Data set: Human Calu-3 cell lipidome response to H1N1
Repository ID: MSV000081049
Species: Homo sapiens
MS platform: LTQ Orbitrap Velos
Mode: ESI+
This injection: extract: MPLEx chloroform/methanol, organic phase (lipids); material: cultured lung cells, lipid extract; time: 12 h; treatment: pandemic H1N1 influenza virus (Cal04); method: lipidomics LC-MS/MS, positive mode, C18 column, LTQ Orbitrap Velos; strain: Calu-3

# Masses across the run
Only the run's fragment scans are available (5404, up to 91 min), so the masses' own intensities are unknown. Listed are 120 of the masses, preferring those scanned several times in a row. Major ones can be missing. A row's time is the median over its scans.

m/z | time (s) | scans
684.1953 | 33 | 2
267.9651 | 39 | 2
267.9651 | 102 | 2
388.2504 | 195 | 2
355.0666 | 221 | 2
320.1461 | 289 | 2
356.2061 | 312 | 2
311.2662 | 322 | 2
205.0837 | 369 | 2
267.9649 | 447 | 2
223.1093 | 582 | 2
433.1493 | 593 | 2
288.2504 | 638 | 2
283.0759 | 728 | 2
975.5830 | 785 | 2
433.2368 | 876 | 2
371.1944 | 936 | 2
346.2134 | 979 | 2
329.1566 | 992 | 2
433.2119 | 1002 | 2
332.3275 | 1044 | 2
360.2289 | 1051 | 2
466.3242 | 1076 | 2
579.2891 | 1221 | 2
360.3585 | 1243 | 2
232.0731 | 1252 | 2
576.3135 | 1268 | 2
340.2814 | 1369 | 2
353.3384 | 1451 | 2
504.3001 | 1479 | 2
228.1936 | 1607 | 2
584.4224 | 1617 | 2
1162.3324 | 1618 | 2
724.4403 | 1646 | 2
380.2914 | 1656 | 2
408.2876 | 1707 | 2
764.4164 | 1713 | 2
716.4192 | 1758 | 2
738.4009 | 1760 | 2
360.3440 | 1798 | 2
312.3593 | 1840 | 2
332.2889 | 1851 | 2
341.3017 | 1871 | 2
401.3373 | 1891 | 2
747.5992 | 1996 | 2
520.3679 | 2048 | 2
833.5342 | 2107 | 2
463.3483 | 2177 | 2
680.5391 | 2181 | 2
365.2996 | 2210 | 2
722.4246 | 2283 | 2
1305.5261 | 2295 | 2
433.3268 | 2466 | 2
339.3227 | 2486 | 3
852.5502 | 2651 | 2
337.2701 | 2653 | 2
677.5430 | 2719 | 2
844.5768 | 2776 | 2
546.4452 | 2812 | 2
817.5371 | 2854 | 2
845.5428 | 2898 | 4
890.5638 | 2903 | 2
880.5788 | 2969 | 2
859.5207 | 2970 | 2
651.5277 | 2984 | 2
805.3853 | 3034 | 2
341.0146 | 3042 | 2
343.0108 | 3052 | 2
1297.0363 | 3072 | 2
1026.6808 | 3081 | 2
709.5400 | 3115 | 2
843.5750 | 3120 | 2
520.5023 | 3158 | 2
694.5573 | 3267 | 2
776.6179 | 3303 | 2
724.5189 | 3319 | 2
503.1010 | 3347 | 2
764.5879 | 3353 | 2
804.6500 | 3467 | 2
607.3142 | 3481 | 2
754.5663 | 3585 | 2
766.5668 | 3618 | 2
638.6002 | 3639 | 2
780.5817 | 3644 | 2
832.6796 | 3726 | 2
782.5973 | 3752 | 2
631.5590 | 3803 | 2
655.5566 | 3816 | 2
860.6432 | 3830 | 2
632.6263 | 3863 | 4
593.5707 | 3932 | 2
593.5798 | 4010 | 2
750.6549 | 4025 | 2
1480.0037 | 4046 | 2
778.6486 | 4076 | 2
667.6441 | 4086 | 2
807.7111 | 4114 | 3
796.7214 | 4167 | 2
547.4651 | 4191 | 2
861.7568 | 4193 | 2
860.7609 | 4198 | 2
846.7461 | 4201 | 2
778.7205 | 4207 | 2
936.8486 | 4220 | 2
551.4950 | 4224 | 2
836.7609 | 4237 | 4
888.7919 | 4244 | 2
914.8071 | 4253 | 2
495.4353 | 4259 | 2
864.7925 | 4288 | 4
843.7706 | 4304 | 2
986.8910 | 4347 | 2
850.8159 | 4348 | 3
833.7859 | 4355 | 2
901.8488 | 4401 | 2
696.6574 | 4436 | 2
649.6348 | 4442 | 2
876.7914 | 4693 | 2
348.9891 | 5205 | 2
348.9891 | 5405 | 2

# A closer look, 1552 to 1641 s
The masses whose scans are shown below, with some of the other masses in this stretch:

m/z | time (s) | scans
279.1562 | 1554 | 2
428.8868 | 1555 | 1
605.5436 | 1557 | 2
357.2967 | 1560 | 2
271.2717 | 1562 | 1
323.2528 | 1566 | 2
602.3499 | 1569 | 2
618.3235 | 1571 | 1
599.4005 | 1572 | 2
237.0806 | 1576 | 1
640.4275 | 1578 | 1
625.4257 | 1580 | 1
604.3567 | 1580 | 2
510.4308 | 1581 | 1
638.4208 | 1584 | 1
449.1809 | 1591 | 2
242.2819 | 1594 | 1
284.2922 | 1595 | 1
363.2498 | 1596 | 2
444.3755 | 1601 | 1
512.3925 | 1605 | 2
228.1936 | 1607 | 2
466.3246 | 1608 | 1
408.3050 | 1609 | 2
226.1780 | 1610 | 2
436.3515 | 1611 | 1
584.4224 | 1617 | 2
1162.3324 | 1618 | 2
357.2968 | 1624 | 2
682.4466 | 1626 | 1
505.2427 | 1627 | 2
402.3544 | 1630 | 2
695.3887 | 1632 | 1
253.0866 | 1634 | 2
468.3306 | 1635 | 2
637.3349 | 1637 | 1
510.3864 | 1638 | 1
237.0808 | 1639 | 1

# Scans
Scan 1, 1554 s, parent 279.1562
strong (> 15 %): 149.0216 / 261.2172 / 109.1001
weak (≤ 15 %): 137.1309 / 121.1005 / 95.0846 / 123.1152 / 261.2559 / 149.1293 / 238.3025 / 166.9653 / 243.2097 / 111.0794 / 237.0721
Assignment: Likely formula C16H22O4 ([M+H]+, ion C16H23O4+). Class: Benzene and substituted derivatives. This scan alone may not settle the call.
Peak formulas, by exact mass:
- 95.0846 C7H11+ (loss of C9H12O4)
- 109.1001 C8H13+ (loss of C8H10O4)
- 111.0794 C7H11O+ (loss of C9H12O3)
- 121.1005 C9H13+ (loss of C7H10O4)
- 123.1152 C9H15+ (loss of C7H8O4)
- 137.1309 C10H17+ (loss of C6H6O4)
- 149.0216 C8H5O3+ (loss of C8H18O)
Ranked candidates for C16H22O4 [M+H]+:
- Dibutyl phthalate, CCCCOC(=O)c1ccccc1C(=O)OCCCC (0.18)
- other (0.82)

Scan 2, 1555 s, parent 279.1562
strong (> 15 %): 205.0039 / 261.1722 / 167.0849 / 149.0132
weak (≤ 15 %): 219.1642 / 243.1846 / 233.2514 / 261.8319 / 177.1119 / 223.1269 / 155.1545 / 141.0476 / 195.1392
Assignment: Composition C16H23O4+; not identified further. This scan alone may not settle the call. Much of the strong signal is not assigned to this ion.

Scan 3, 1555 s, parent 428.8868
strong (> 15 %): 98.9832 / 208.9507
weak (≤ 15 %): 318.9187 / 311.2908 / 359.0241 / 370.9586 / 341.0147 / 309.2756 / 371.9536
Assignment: Composition C9H16Cl6O4P+; not identified further.

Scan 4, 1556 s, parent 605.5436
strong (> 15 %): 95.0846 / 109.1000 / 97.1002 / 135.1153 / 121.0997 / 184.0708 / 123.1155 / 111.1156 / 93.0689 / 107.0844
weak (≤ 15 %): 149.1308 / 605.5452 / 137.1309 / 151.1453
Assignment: Ranked ion formulas (unconfirmed): C39H73O4+ 0.59. If C39H73O4+: assigned ions: 149.1308 C11H17+, 137.1309 C10H17+, 135.1153 C10H15+, 123.1155 C9H15+, 121.0997 C9H13+, 111.1156 C8H15+, 109.1000 C8H13+, 107.0844 C8H11+, 97.1002 C7H13+, 95.0846 C7H11+, 93.0689 C7H9+. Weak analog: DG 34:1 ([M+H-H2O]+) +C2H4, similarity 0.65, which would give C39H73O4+.

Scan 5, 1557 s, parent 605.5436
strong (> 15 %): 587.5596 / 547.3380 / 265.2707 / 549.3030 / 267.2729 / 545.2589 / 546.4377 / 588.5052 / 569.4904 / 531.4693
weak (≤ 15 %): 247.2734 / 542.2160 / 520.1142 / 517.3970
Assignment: Composition C39H73O4+; not identified further. This scan alone may not settle the call. Much of the strong signal is not assigned to this ion.

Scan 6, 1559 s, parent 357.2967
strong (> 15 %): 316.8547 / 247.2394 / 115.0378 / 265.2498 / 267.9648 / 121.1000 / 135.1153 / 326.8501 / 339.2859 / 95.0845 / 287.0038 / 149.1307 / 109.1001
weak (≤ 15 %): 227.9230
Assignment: Composition C21H41O4+; not identified further. Class: Glycerolipids.
Peak formulas, by exact mass:
- 95.0845 C7H11+
- 109.1001 C8H13+
- 115.0378 C5H7O3+
- 121.1000 C9H13+
- 135.1153 C10H15+
- 149.1307 C11H17+
- 247.2394 C18H31+
- 265.2498 C18H33O+ (loss of C3H8O3)
- 339.2859 C21H39O3+ (loss of H2O)

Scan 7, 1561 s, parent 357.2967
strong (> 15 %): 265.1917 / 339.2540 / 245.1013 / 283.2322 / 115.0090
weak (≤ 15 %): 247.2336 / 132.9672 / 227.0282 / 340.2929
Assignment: Composition C21H41O4+; not identified further. This scan alone may not settle the call. Much of the strong signal is not assigned to this ion.

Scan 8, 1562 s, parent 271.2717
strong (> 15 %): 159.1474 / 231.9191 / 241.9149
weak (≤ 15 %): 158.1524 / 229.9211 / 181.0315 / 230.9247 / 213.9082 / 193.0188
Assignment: By mass alone: 159.1474 C8H19N2O+, 158.1524 C9H20NO+.

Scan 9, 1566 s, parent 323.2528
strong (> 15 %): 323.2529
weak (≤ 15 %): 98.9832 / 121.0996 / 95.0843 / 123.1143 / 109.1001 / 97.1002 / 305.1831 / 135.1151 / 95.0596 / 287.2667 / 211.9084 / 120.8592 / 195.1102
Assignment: By mass alone: 121.0996 C9H13+, 109.1001 C8H13+, 97.1002 C7H13+, 95.0843 C7H11+, 95.0596 C5H7N2+.

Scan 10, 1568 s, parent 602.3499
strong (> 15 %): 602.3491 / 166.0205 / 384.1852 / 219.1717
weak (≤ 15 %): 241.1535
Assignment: Likely Cn1c(=O)n(Cc2cc(C(C)(C)C)c(O)c(C(C)(C)C)c2)c(=O)n(Cc2cc(C(C)(C)C)c(O)c(C(C)(C)C)c2)c1=O (C34H49N3O5, [M+Na]+).
Peak formulas, by exact mass:
- 166.0205 C4H5N3NaO3+
- 219.1717 C15H23O+
- 241.1535 C15H22NaO+
- 384.1852 C19H27N3NaO4+
- 602.3491 C34H49N3NaO5+ precursor
Ranked candidates for C34H49N3O5 [M+Na]+:
- Cn1c(=O)n(Cc2cc(C(C)(C)C)c(O)c(C(C)(C)C)c2)c(=O)n(Cc2cc(C(C)(C)C)c(O)c(C(C)(C)C)c2)c1=O (0.77)
- other (0.23)

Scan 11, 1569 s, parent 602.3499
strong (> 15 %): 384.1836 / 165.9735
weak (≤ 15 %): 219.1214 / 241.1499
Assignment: Composition C34H49N3NaO5+; not identified further. This scan alone may not settle the call.

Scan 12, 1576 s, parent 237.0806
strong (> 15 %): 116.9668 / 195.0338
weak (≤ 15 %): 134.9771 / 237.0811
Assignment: Reads as inorganic or metal-containing ion.

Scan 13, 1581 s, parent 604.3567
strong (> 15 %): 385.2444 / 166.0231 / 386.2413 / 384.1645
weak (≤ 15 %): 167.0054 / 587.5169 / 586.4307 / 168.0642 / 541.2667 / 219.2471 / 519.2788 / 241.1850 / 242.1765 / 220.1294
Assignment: By mass alone: 168.0642 C8H10NO3+, 166.0231 C6H4N3O3+.

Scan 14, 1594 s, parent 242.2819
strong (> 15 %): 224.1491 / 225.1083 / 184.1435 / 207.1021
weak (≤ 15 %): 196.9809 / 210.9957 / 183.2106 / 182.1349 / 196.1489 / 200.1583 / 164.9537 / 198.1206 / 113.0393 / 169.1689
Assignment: Composition C16H36N+; not identified further. Much of the strong signal is not assigned to this ion.

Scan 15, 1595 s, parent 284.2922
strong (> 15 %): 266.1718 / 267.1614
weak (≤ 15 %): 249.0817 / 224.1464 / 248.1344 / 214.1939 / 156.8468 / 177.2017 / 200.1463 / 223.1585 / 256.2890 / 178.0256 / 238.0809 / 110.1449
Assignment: Ion formula probably C18H38NO+. Much of the strong signal is not assigned to this ion.

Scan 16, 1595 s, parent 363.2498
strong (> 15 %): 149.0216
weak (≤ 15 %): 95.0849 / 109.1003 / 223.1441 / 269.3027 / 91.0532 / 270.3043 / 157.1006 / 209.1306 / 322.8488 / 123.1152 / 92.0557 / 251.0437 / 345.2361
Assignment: Likely formula C22H34O4 ([M+H]+, ion C22H35O4+).
Peak formulas, by exact mass:
- 91.0532 C7H7+
- 95.0849 C7H11+
- 109.1003 C8H13+
- 123.1152 C9H15+
- 149.0216 C8H5O3+

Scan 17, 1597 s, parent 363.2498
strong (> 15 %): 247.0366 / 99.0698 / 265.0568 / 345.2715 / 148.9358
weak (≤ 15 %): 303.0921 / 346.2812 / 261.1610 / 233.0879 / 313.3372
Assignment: Composition C22H35O4+; not identified further. This scan alone may not settle the call. Much of the strong signal is not assigned to this ion.

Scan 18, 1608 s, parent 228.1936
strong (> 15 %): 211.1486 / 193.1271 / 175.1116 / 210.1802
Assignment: Composition C13H26NO2+; not identified further. This scan alone may not settle the call. Much of the strong signal is not assigned to this ion.

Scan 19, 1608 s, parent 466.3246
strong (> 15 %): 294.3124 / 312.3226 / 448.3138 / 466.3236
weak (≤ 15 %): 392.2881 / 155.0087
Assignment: Likely formula C23H48NO6P ([M+H]+, ion C23H49NO6P+).
Peak formulas, by exact mass:
- 155.0087 C3H8O5P+
- 294.3124 C20H40N+ (loss of C3H9O6P)
- 312.3226 C20H42NO+ (loss of C3H7O5P)
- 392.2881 C20H43NO4P+ (loss of C3H6O2)
- 448.3138 C23H47NO5P+ (loss of H2O)
- 466.3236 C23H49NO6P+ precursor

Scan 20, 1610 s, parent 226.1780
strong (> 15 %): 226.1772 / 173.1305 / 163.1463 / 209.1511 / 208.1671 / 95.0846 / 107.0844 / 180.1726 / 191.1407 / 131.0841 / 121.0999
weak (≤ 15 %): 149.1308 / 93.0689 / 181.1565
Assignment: Composition C13H24NO2+; not identified further.
Peak formulas, by exact mass:
- 93.0689 C7H9+ (loss of C6H15NO2)
- 95.0846 C7H11+ (loss of C6H13NO2)
- 107.0844 C8H11+ (loss of C5H13NO2)
- 121.0999 C9H13+ (loss of C4H11NO2)
- 131.0841 C10H11+
- 149.1308 C11H17+ (loss of C2H7NO2)
- 163.1463 C12H19+ (loss of CH5NO2)
- 173.1305 C13H17+ (loss of 2 H2O + NH3)
- 180.1726 C12H22N+ (loss of CH2O2)
- 181.1565 C12H21O+ (loss of CH3NO)
- 191.1407 C13H19O+ (loss of H2O + NH3)
- 208.1671 C13H22NO+ (loss of H2O)
- 209.1511 C13H21O2+ (loss of NH3)
- 226.1772 C13H24NO2+ precursor

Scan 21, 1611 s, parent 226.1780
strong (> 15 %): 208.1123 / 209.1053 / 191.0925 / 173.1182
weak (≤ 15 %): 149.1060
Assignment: Composition C13H24NO2+; not identified further. This scan alone may not settle the call. Much of the strong signal is not assigned to this ion.

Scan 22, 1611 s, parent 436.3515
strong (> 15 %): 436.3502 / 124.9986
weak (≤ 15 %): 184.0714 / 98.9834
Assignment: Likely formula C23H50NO4P ([M+H]+, ion C23H51NO4P+).
Peak formulas, by exact mass:
- 98.9834 H4O4P+
- 124.9986 C2H6O4P+
- 184.0714 C5H15NO4P+
- 436.3502 C23H51NO4P+ precursor
Ranked candidates:
- 2-[hydroxy(octadecoxy)phosphoryl]oxyethyl-trimethylazanium, CCCCCCCCCCCCCCCCCCOP(=O)([O-])OCC[N+](C)(C)C as [M+H]+ (0.48)
- CCCCCCCCCCCCCCCCC(C)OP(=O)(O)OCC[N+](C)(C)C as [M+H]+ (0.05)
- other (0.47)

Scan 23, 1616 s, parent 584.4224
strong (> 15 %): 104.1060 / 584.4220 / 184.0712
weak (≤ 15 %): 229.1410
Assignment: By mass alone: 104.1060 C5H14NO+. Possible markers: 104.1060 (choline). Ranked ion formulas (unconfirmed): C29H63NO8P+ 0.40.

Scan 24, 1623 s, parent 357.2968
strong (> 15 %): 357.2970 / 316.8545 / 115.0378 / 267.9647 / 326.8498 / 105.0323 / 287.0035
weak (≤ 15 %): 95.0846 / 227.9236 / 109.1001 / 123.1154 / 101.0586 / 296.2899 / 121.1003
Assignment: Likely formula C21H40O4 ([M+H]+, ion C21H41O4+).

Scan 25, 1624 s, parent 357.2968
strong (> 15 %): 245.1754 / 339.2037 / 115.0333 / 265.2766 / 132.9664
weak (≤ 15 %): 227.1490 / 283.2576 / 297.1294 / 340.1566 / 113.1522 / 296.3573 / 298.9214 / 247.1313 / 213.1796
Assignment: Composition C21H41O4+; not identified further. This scan alone may not settle the call. Much of the strong signal is not assigned to this ion.

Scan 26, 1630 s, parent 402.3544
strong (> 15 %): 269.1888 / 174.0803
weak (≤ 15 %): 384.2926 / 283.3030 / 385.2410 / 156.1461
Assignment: Composition C23H48NO4+; not identified further. This scan alone may not settle the call. Much of the strong signal is not assigned to this ion.

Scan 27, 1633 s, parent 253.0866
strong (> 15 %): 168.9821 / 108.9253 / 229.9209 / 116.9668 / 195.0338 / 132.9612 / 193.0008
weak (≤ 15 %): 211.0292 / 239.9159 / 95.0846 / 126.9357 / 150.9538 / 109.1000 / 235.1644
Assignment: By mass alone: 109.1000 C8H13+, 95.0846 C7H11+.

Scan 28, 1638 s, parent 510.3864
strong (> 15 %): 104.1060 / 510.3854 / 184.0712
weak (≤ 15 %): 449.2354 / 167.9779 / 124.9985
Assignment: Likely the lipid LPC O-18:0 (C26H56NO6P, [M+H]+).
Peak formulas, by exact mass:
- 104.1060 C5H14NO+
- 184.0712 C5H15NO4P+
- 510.3854 C26H57NO6P+ precursor

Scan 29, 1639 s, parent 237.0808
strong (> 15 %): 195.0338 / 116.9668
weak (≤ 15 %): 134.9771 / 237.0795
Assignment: Reads as inorganic or metal-containing ion.

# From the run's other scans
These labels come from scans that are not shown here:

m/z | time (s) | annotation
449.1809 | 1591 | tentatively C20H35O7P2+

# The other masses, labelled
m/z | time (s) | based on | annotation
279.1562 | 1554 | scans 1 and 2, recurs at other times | probably C16H22O4 [M+H]+ (perhaps background, or a peak's tail)
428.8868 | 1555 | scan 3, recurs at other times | probably C9H16Cl6O4P+ (perhaps background, or a peak's tail)
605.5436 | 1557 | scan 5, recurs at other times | probably C39H73O4+ (the spectrum may be mixed) (perhaps background, or a peak's tail)
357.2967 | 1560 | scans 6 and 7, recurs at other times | C21H41O4+ (perhaps background, or a peak's tail)
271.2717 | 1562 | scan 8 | unlabelled
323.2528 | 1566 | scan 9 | unlabelled
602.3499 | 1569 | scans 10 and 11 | likely Cn1c(=O)n(Cc2cc(C(C)(C)C)c(O)c(C(C)(C)C)c2)c(=O)n(Cc2cc(C(C)(C)C)c(O)c(C(C)(C)C)c2)c1=O, C34H49N3O5 [M+Na]+, usually a lab contaminant
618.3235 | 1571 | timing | probably [M+K]+ of the molecule that gives 602.3499 (C34H49N3O5), usually a lab contaminant
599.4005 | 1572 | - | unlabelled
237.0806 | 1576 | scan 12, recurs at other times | probably an inorganic or metal-containing ion (perhaps background, or a peak's tail)
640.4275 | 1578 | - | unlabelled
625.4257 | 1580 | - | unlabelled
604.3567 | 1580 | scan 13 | unlabelled
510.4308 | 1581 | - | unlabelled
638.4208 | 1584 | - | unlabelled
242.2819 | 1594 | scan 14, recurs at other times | probably C16H36N+ (the spectrum may be mixed) (perhaps background, or a peak's tail)
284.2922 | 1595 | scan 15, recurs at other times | tentatively C18H38NO+ (the spectrum may be mixed) (perhaps background, or a peak's tail)
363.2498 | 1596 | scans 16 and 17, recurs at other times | probably C22H34O4 [M+H]+ (perhaps background, or a peak's tail)
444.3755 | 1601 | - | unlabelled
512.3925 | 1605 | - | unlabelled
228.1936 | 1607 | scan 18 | probably C13H26NO2+ (the spectrum may be mixed)
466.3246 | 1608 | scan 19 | probably C23H48NO6P [M+H]+
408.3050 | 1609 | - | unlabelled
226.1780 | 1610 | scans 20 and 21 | C13H24NO2+
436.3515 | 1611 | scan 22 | probably C23H50NO4P [M+H]+
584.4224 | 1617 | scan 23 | unlabelled
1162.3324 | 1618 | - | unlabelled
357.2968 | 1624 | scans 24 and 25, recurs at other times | probably C21H40O4 [M+H]+ (perhaps background, or a peak's tail)
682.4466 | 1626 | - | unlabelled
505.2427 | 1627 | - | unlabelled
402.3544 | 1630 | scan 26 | probably C23H48NO4+ (the spectrum may be mixed)
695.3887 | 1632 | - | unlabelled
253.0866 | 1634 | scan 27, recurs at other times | unlabelled (perhaps background, or a peak's tail)
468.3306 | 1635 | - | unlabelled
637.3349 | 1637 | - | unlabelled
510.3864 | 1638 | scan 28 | likely LPC O-18:0, C26H56NO6P [M+H]+
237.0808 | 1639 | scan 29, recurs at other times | probably an inorganic or metal-containing ion (perhaps background, or a peak's tail)

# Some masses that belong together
- At 1569 s, 2 masses probably come from one molecule, likely Cn1c(=O)n(Cc2cc(C(C)(C)C)c(O)c(C(C)(C)C)c2)c(=O)n(Cc2cc(C(C)(C)C)c(O)c(C(C)(C)C)c2)c1=O (C34H49N3O5), usually a lab contaminant: 602.3499 [M+Na]+ and 618.3235 [M+K]+.